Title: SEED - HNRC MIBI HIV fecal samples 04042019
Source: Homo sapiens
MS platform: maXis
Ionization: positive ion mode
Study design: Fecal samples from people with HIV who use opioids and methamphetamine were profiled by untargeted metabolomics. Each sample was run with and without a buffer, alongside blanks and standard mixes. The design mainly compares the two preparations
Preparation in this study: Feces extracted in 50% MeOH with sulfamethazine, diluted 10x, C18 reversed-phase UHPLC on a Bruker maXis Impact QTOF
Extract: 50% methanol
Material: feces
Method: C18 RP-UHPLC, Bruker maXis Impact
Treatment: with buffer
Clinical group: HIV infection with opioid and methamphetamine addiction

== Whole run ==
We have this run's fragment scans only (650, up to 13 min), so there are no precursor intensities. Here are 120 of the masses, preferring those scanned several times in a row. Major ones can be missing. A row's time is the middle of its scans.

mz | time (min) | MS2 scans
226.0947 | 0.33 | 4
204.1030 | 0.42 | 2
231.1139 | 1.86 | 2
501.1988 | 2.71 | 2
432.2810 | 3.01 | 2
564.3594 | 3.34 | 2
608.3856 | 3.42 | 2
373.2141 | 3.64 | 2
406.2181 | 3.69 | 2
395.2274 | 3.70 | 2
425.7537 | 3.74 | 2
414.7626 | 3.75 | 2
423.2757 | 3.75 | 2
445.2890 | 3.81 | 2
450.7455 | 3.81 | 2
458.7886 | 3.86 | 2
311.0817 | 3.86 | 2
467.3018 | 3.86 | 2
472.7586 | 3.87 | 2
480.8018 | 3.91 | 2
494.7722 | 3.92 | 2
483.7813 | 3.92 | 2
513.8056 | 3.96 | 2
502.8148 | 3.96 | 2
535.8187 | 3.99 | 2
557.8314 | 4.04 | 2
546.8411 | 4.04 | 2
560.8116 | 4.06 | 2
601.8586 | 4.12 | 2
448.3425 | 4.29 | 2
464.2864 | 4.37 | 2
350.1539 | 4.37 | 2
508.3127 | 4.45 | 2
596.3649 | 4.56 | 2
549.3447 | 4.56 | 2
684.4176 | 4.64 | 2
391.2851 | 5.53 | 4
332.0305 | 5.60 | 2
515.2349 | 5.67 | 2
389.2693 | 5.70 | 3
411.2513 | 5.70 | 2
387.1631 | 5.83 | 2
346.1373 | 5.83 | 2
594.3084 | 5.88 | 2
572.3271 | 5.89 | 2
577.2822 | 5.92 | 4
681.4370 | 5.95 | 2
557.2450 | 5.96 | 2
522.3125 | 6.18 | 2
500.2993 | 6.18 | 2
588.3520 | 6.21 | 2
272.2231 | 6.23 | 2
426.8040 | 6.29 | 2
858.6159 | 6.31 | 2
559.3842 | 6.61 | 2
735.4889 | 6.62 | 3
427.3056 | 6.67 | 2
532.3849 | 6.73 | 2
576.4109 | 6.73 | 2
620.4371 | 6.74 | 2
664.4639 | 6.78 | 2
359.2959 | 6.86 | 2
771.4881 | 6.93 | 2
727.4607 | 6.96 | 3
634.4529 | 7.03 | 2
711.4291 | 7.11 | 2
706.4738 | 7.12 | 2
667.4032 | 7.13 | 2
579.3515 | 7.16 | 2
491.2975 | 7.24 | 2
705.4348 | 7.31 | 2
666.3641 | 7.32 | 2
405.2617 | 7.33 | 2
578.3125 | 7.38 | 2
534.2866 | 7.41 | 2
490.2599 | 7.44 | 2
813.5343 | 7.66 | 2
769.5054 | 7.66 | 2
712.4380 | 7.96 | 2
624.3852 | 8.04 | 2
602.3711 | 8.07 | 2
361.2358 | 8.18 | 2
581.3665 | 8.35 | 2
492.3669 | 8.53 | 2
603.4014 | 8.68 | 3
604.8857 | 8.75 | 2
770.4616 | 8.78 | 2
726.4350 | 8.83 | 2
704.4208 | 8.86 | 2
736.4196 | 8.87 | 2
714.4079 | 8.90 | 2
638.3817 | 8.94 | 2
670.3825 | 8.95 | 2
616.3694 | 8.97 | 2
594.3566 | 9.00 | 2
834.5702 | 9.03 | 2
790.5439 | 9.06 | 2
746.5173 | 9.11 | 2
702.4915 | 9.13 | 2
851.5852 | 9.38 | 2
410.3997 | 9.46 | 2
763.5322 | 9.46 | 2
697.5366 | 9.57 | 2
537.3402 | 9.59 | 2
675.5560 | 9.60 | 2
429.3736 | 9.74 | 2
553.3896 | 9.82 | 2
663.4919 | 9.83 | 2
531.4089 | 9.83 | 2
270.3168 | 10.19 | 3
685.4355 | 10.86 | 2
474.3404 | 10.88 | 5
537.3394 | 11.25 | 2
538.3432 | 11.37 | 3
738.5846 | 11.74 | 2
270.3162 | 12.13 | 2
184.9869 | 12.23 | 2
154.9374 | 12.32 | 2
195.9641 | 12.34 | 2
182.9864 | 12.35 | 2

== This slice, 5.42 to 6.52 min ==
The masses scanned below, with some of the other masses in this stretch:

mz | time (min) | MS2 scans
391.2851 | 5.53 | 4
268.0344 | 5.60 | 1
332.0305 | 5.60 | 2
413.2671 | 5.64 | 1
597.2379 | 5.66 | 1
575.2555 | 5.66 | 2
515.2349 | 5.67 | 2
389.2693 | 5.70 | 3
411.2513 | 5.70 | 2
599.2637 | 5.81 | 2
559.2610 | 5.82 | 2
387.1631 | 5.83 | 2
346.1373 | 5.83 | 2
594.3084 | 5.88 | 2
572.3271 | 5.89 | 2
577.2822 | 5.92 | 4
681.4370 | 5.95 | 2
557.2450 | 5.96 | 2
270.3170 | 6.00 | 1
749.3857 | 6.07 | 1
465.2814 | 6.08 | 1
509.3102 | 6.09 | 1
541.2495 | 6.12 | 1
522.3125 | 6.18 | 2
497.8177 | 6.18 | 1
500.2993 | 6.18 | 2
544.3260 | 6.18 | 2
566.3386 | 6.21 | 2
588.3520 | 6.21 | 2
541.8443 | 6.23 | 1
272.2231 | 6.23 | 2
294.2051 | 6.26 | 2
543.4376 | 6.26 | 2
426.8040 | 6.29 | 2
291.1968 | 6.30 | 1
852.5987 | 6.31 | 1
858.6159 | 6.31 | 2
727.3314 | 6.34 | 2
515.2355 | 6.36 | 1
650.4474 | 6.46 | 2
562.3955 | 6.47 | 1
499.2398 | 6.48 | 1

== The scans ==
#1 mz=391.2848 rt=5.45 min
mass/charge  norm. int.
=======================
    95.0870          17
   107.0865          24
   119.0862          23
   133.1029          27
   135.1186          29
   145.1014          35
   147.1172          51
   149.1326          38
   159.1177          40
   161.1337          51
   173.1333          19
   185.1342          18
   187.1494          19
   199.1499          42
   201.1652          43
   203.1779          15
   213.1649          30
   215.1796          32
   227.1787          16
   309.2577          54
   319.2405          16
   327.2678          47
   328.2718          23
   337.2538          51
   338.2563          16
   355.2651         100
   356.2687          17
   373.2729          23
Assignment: [M+H]+ of 12-Ketolithocholic acid (C24H38O4); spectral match. CC(CCC(=O)O)C1CCC2C3CCC4CC(O)CCC4(C)C3CC(=O)C12C. Belongs to Lipids and lipid-like molecules > Steroids and steroid derivatives.
Peaks:
- 95.0870 = C7H11+
- 107.0865 = C8H11+
- 119.0862 = C9H11+
- 135.1186 = C10H15+
- 145.1014 = C11H13+
- 147.1172 = C11H15+
- 149.1326 = C11H17+
- 159.1177 = C12H15+
- 161.1337 = C12H17+
- 173.1333 = C13H17+
- 185.1342 = C14H17+
- 187.1494 = C14H19+
- 199.1499 = C15H19+
- 201.1652 = C15H21+
- 213.1649 = C16H21+
- 215.1796 = C16H23+
- 227.1787 = C17H23+
- 309.2577 = C23H33+
- 327.2678 = C23H35O+ (CH2O2 + H2O lost)
- 337.2538 = C24H33O+ (3 H2O lost)
- 355.2651 = C24H35O2+ (2 H2O lost)
- 373.2729 = C24H37O3+ (H2O lost)

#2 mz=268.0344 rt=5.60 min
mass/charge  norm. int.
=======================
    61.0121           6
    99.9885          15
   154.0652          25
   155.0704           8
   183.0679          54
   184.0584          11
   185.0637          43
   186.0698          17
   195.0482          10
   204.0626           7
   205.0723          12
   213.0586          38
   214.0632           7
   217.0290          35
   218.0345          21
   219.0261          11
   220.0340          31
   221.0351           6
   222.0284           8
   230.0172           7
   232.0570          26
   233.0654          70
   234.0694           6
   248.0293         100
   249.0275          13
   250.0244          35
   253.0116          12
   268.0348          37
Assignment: Ion formula probably C13H9ClF2NO+.
Peaks:
- 154.0652 = C11H8N+
- 204.0626 = C12H8F2N+ (CHClO lost)
- 232.0570 = C13H8F2NO+ (HCl lost)
- 248.0293 = C13H8ClFNO+ (HF lost)
- 250.0244 = C13H7ClF2N+ (H2O lost)
- 268.0348 = C13H9ClF2NO+ precursor

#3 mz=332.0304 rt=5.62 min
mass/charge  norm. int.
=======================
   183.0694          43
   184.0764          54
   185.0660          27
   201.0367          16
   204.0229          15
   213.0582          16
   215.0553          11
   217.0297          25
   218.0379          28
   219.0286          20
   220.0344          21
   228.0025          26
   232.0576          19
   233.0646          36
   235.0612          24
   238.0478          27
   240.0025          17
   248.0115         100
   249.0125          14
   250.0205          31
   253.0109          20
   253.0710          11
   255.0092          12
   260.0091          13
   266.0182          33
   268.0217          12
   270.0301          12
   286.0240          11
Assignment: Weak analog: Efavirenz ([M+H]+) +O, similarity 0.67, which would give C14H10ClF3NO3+. Mass differences fit CH2O2 to 286.0240.

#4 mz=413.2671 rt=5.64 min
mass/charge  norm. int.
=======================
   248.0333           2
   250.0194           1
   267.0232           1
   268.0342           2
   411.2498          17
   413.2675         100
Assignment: Ion formula probably C24H38NaO4+. A better scan would help confirm this.

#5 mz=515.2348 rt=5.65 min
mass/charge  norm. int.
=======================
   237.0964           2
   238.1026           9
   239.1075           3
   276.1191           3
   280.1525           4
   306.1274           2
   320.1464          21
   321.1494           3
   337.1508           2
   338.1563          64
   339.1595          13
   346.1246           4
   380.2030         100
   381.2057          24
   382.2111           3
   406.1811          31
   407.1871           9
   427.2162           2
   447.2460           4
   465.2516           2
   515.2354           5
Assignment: C31H32FN2O4+; most likely C31H31FN2O4 as [M+H]+. No structure assigned.
Peaks:
- 238.1026 = C16H13FN+
- 346.1246 = C22H17FNO2+
- 515.2354 = C31H32FN2O4+ precursor
Structure candidates for C31H31FN2O4 [M+H]+, most likely first:
- CC(C)c1c(C(=O)Nc2ccc(O)cc2)c(-c2ccccc2)c(-c2ccc(F)cc2)n1CCCCC(=O)O (in silico) (0.16)
- something else (0.84)

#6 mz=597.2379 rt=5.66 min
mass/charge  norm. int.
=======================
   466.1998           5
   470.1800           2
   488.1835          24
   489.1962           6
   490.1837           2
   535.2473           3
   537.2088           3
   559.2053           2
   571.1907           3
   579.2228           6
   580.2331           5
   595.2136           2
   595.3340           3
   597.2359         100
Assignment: [M+Na]+ of C33H35FN2O6; best candidate, uncertain: ortho-Hydroxyatorvastatin, CC(C)c1c(C(=O)Nc2ccccc2O)c(-c2ccccc2)c(-c2ccc(F)cc2)n1CCC(O)CC(O)CC(=O)O. Class: Pyrroles. Another ion of the same compound would help confirm this.

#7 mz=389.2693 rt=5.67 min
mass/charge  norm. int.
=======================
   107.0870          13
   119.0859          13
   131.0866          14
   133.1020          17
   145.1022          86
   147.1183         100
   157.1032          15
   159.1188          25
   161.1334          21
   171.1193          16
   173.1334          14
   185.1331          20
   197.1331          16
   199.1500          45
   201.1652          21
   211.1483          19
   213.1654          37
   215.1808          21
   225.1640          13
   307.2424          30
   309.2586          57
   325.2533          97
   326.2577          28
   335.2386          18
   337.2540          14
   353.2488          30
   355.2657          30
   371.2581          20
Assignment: Composition C24H37O4+; not identified further. Class: Steroids and steroid derivatives.
Peaks:
- 107.0870 = C8H11+
- 119.0859 = C9H11+
- 131.0866 = C10H11+
- 145.1022 = C11H13+
- 147.1183 = C11H15+
- 157.1032 = C12H13+
- 159.1188 = C12H15+
- 161.1334 = C12H17+
- 171.1193 = C13H15+
- 173.1334 = C13H17+
- 185.1331 = C14H17+
- 197.1331 = C15H17+
- 199.1500 = C15H19+
- 201.1652 = C15H21+
- 211.1483 = C16H19+
- 213.1654 = C16H21+
- 215.1808 = C16H23+
- 225.1640 = C17H21+
- 307.2424 = C23H31+
- 309.2586 = C23H33+ (CH4O4 lost)
- 325.2533 = C23H33O+ (CH2O2 + H2O lost)
- 335.2386 = C24H31O+ (3 H2O lost)
- 353.2488 = C24H33O2+ (2 H2O lost)
- 371.2581 = C24H35O3+ (H2O lost)

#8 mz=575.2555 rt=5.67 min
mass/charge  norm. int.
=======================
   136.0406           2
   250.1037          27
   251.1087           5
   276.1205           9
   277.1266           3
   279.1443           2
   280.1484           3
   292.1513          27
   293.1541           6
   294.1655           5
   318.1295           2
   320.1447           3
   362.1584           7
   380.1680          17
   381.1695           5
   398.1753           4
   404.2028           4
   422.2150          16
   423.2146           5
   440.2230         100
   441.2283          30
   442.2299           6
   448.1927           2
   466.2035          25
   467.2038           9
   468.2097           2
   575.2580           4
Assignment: Comes out with scan 6, and the two masses fit one molecule, C33H35FN2O6, as [M+Na]+ there and [M+H]+ here. [M+H]+ of C33H35FN2O6; best candidate, uncertain: ortho-Hydroxyatorvastatin, CC(C)c1c(C(=O)Nc2ccccc2O)c(-c2ccccc2)c(-c2ccc(F)cc2)n1CCC(O)CC(O)CC(=O)O. Class: Pyrroles.
Peaks:
- 250.1037 = C17H13FN+
- 276.1205 = C19H15FN+
- 292.1513 = C20H19FN+
- 294.1655 = C20H21FN+
- 575.2580 = C33H36FN2O6+ precursor
Structure candidates for C33H35FN2O6 [M+H]+, most likely first:
- ortho-Hydroxyatorvastatin, CC(C)c1c(C(=O)Nc2ccccc2O)c(-c2ccccc2)c(-c2ccc(F)cc2)n1CCC(O)CC(O)CC(=O)O (0.57)
- para-Hydroxyatorvastatin, CC(C)c1c(C(=O)Nc2ccc(O)cc2)c(-c2ccccc2)c(-c2ccc(F)cc2)n1CCC(O)CC(O)CC(=O)O (0.33)
- CC(C)c1c(C(=O)Nc2cccc(O)c2)c(-c2ccccc2)c(-c2ccc(F)cc2)n1CCC(O)CC(O)CC(=O)O (0.06)
- something else (0.04)

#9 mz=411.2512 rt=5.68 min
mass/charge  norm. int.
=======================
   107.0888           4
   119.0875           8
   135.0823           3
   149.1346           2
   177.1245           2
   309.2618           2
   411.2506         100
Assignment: [M+Na]+ of C24H36O4; best candidate, uncertain: 3,12-Diketocholanic acid, CC(CCC(=O)O)C1CCC2C3CCC4CC(=O)CCC4(C)C3CC(=O)C12C. A better scan would help confirm this.
Peaks:
- 119.0875 = C9H11+
- 135.0823 = C9H11O+
- 149.1346 = C11H17+
- 177.1245 = C10H18NaO+
- 309.2618 = C23H33+
- 411.2506 = C24H36NaO4+ precursor
Structure candidates for C24H36O4 [M+Na]+, most likely first:
- 3,12-Diketocholanic acid, CC(CCC(=O)O)C1CCC2C3CCC4CC(=O)CCC4(C)C3CC(=O)C12C (0.52)
- 3,7-Diketocholanic acid, CC(CCC(=O)O)C1CCC2C3C(=O)CC4CC(=O)CCC4(C)C3CCC12C (0.09)
- 3,6-Diketocholanic acid, CC(CCC(=O)O)C1CCC2C3CC(=O)C4CC(=O)CCC4(C)C3CCC12C (0.07)
- something else (0.32)

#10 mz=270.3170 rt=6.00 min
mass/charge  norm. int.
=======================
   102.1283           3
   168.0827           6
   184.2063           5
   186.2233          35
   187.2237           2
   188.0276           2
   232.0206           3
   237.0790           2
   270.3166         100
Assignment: Composition C18H40N+; not identified further. Class: Organonitrogen compounds.
Peaks:
- 102.1283 = C6H16N+
- 184.2063 = C12H26N+ (C6H14 lost)
- 186.2233 = C12H28N+ (C6H12 lost)
- 270.3166 = C18H40N+ precursor

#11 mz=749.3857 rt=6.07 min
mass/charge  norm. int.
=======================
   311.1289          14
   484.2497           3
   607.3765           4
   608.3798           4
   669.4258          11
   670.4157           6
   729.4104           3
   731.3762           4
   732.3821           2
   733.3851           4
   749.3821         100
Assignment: Tentative formulas, best first: C43H58O9P+, score 0.17. Mass differences fit H2O to 731.3762.

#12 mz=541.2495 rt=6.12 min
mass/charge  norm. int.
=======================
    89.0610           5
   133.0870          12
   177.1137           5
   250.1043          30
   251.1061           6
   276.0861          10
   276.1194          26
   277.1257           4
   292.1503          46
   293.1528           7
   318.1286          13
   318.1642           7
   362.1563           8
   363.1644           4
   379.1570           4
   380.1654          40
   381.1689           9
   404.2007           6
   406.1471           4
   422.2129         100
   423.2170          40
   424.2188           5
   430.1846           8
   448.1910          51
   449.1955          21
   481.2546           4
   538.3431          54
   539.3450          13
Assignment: Likely atorvastatin lactone, CC(C)c1c(C(=O)Nc2ccccc2)c(-c2ccccc2)c(-c2ccc(F)cc2)n1CCC1CC(O)CC(=O)O1 (C33H33FN2O4, [M+H]+). Class: Pyrroles. A better scan would help confirm this.
Peaks:
- 250.1043 = C17H13FN+
- 276.0861 = C18H11FNO+
- 276.1194 = C19H15FN+
- 292.1503 = C20H19FN+
Structure candidates for C33H33FN2O4 [M+H]+, most likely first:
- atorvastatin lactone, CC(C)c1c(C(=O)Nc2ccccc2)c(-c2ccccc2)c(-c2ccc(F)cc2)n1CCC1CC(O)CC(=O)O1 (0.71)
- CC(C)c1c(C(=O)Nc2ccccc2)c(-c2ccccc2)c(-c2ccc(F)cc2)n1CCC(O)CC=CC(=O)O (0.08)
- something else (0.21)

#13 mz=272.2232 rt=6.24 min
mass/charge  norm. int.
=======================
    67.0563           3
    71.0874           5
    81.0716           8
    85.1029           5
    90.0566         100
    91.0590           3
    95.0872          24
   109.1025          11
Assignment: Level 2: C15H29NO3 | [M+H]+ | CCCCCCCCCCCC(=O)NC(C)C(=O)O The spectrum does not separate it from N-Dodecanoyl-N-methylglycine.
Peaks:
- 81.0716 = C6H9+
- 85.1029 = C6H13+
- 90.0566 = C3H8NO2+
- 95.0872 = C7H11+
- 109.1025 = C8H13+

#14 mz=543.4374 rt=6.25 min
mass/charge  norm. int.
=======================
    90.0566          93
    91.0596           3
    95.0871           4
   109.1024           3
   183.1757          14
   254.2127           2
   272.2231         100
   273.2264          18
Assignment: Appears at about the same time as scan 13, and together they fit one molecule, C15H29NO3, as [M+H]+ there and [2M+H]+ here. That would make the ion C30H59N2O6+.
Peaks:
- 90.0566 = C3H8NO2+
- 183.1757 = C12H23O+
- 272.2231 = C15H30NO3+

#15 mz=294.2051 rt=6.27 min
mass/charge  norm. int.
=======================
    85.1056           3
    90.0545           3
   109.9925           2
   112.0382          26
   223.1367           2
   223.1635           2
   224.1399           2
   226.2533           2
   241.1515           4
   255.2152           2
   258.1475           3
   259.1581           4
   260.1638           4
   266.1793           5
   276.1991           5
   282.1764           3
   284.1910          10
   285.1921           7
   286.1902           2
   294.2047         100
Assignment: Appears at about the same time as scan 13, and together they fit one molecule, C15H29NO3, as [M+H]+ there and [M+Na]+ here. Going by this scan only: Likely N-Dodecanoyl-N-methylglycine, CCCCCCCCCCCC(=O)N(C)CC(=O)O or a close isomer (C15H29NO3, [M+Na]+).

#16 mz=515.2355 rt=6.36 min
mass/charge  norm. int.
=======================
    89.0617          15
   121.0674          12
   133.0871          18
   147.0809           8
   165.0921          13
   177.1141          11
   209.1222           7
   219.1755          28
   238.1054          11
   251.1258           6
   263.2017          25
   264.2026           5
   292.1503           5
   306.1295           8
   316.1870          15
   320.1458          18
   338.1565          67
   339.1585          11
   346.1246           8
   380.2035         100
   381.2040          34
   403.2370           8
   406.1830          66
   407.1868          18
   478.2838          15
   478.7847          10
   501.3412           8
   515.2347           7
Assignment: Ion formula probably C31H32FN2O4+.
Peaks:
- 121.0674 = C5H10FO2+
- 147.0809 = C10H11O+
- 238.1054 = C16H13FN+
- 251.1258 = C18H16F+
- 292.1503 = C20H19FN+
- 346.1246 = C22H17FNO2+
- 515.2347 = C31H32FN2O4+ precursor

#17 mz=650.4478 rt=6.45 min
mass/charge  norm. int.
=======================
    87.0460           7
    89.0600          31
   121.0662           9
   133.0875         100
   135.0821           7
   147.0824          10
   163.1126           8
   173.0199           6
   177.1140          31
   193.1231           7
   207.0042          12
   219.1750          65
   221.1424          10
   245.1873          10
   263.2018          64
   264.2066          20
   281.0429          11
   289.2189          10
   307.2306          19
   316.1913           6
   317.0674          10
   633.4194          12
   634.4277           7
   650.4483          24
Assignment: C33H64NO11+; most likely C33H60O11 as [M+NH4]+. No structure assigned. A better scan would help confirm this.
Peaks:
- 87.0460 = C4H7O2+
- 89.0600 = C4H9O2+
- 121.0662 = C8H9O+
- 135.0821 = C9H11O+
- 147.0824 = C10H11O+
- 163.1126 = C11H15O+
- 177.1140 = C8H17O4+
- 193.1231 = C12H17O2+
- 219.1750 = C15H23O+
- 263.2018 = C17H27O2+
- 289.2189 = C19H29O2+
- 307.2306 = C19H31O3+
- 316.1913 = C19H26NO3+
- 633.4194 = C33H61O11+ (NH3 lost)
- 650.4483 = C33H64NO11+ precursor

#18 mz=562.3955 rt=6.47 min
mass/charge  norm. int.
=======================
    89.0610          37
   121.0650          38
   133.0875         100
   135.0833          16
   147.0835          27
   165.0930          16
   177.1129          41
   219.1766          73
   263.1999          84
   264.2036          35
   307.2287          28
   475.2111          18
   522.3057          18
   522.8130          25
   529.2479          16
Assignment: C29H56NO9+; most likely C29H52O9 as [M+NH4]+. No structure assigned. Class: Benzene and substituted derivatives. A better scan would help confirm this.
Peaks:
- 89.0610 = C4H9O2+
- 121.0650 = C8H9O+
- 165.0930 = C10H13O2+
- 177.1129 = C8H17O4+
- 219.1766 = C15H23O+
- 263.1999 = C17H27O2+
- 307.2287 = C19H31O3+

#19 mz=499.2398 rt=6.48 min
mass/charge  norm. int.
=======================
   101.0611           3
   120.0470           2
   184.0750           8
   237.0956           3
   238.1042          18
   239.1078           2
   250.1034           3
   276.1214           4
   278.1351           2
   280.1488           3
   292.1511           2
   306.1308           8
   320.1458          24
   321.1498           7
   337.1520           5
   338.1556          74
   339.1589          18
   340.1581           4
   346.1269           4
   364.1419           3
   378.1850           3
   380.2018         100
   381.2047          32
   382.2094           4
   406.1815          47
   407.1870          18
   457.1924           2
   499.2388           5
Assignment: Likely CC(C)c1c(C(=O)Nc2ccccc2)c(-c2ccccc2)c(-c2ccc(F)cc2)n1CCCCC(=O)O (C31H31FN2O3, [M+H]+). Class: Pyrroles.
Peaks:
- 238.1042 = C16H13FN+
- 276.1214 = C19H15FN+
- 499.2388 = C31H32FN2O3+ precursor
Structure candidates for C31H31FN2O3 [M+H]+, most likely first:
- CC(C)c1c(C(=O)Nc2ccccc2)c(-c2ccccc2)c(-c2ccc(F)cc2)n1CCCCC(=O)O (0.74)
- something else (0.26)

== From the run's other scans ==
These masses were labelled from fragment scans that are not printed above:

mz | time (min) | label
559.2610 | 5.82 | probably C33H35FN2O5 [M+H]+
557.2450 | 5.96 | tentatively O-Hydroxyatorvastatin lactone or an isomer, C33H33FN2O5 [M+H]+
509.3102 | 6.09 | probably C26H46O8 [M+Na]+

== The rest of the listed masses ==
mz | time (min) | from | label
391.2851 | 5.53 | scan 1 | putatively 12-Ketolithocholic acid, C24H38O4 [M+H]+
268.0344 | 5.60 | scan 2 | tentatively C13H9ClF2NO+
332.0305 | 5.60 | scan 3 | unknown
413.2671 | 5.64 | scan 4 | tentatively C24H38NaO4+
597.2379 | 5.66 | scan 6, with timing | probably [M+Na]+ of the molecule that gives 575.2555 (tentatively ortho-Hydroxyatorvastatin)
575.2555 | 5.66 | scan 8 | tentatively ortho-Hydroxyatorvastatin, C33H35FN2O6 [M+H]+
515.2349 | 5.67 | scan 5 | probably C31H31FN2O4 [M+H]+
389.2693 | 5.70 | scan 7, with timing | probably [M+H]+ of the molecule that gives 411.2513 (tentatively 3,12-Diketocholanic acid)
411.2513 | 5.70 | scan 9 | tentatively 3,12-Diketocholanic acid, C24H36O4 [M+Na]+
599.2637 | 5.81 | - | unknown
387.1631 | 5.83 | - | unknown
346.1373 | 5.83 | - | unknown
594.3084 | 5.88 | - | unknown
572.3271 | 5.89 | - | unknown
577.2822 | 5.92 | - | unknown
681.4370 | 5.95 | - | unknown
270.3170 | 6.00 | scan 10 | C18H40N+
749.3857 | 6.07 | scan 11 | unknown
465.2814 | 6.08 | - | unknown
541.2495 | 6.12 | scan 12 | likely atorvastatin lactone, C33H33FN2O4 [M+H]+
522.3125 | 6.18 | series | likely a PEG-type polymer or detergent, in a series 44.026 Da apart in neutral mass
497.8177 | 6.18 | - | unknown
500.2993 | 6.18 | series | likely a PEG-type polymer or detergent, in a series 44.026 Da apart in neutral mass
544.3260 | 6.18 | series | likely a PEG-type polymer or detergent, in a series 44.026 Da apart in neutral mass
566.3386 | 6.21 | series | likely a PEG-type polymer or detergent, in a series 44.026 Da apart in neutral mass
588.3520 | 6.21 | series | likely a PEG-type polymer or detergent, in a series 44.026 Da apart in neutral mass
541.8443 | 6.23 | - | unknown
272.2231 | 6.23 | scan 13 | putatively CCCCCCCCCCCC(=O)NC(C)C(=O)O or an isomer, C15H29NO3 [M+H]+
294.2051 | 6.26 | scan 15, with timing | likely N-Dodecanoyl-N-methylglycine or an isomer, C15H29NO3 [M+Na]+, usually a lab contaminant, though it may just be [M+Na]+ of the molecule that gives 272.2231 (putatively CCCCCCCCCCCC(=O)NC(C)C(=O)O or an isomer)
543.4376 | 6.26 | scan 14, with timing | probably [2M+H]+ of the molecule that gives 272.2231 (putatively CCCCCCCCCCCC(=O)NC(C)C(=O)O or an isomer)
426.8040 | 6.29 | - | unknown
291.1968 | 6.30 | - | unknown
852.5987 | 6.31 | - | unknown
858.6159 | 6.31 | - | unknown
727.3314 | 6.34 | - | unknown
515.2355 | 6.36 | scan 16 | tentatively C31H32FN2O4+
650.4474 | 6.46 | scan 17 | probably C33H60O11 [M+NH4]+
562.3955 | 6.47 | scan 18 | probably C29H52O9 [M+NH4]+
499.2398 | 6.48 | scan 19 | likely CC(C)c1c(C(=O)Nc2ccccc2)c(-c2ccccc2)c(-c2ccc(F)cc2)n1CCCCC(=O)O, C31H31FN2O3 [M+H]+

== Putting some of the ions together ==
- At 5.66 min, 2 masses probably come from one molecule, tentatively ortho-Hydroxyatorvastatin (C33H35FN2O6): 575.2555 [M+H]+ and 597.2379 [M+Na]+.
- At 5.70 min, 2 masses probably come from one molecule, tentatively 3,12-Diketocholanic acid (C24H36O4): 411.2513 [M+Na]+ and 389.2693 [M+H]+.
- At 6.23 min, 2 masses probably come from one molecule, putatively CCCCCCCCCCCC(=O)NC(C)C(=O)O or an isomer (C15H29NO3): 272.2231 [M+H]+ and 543.4376 [2M+H]+.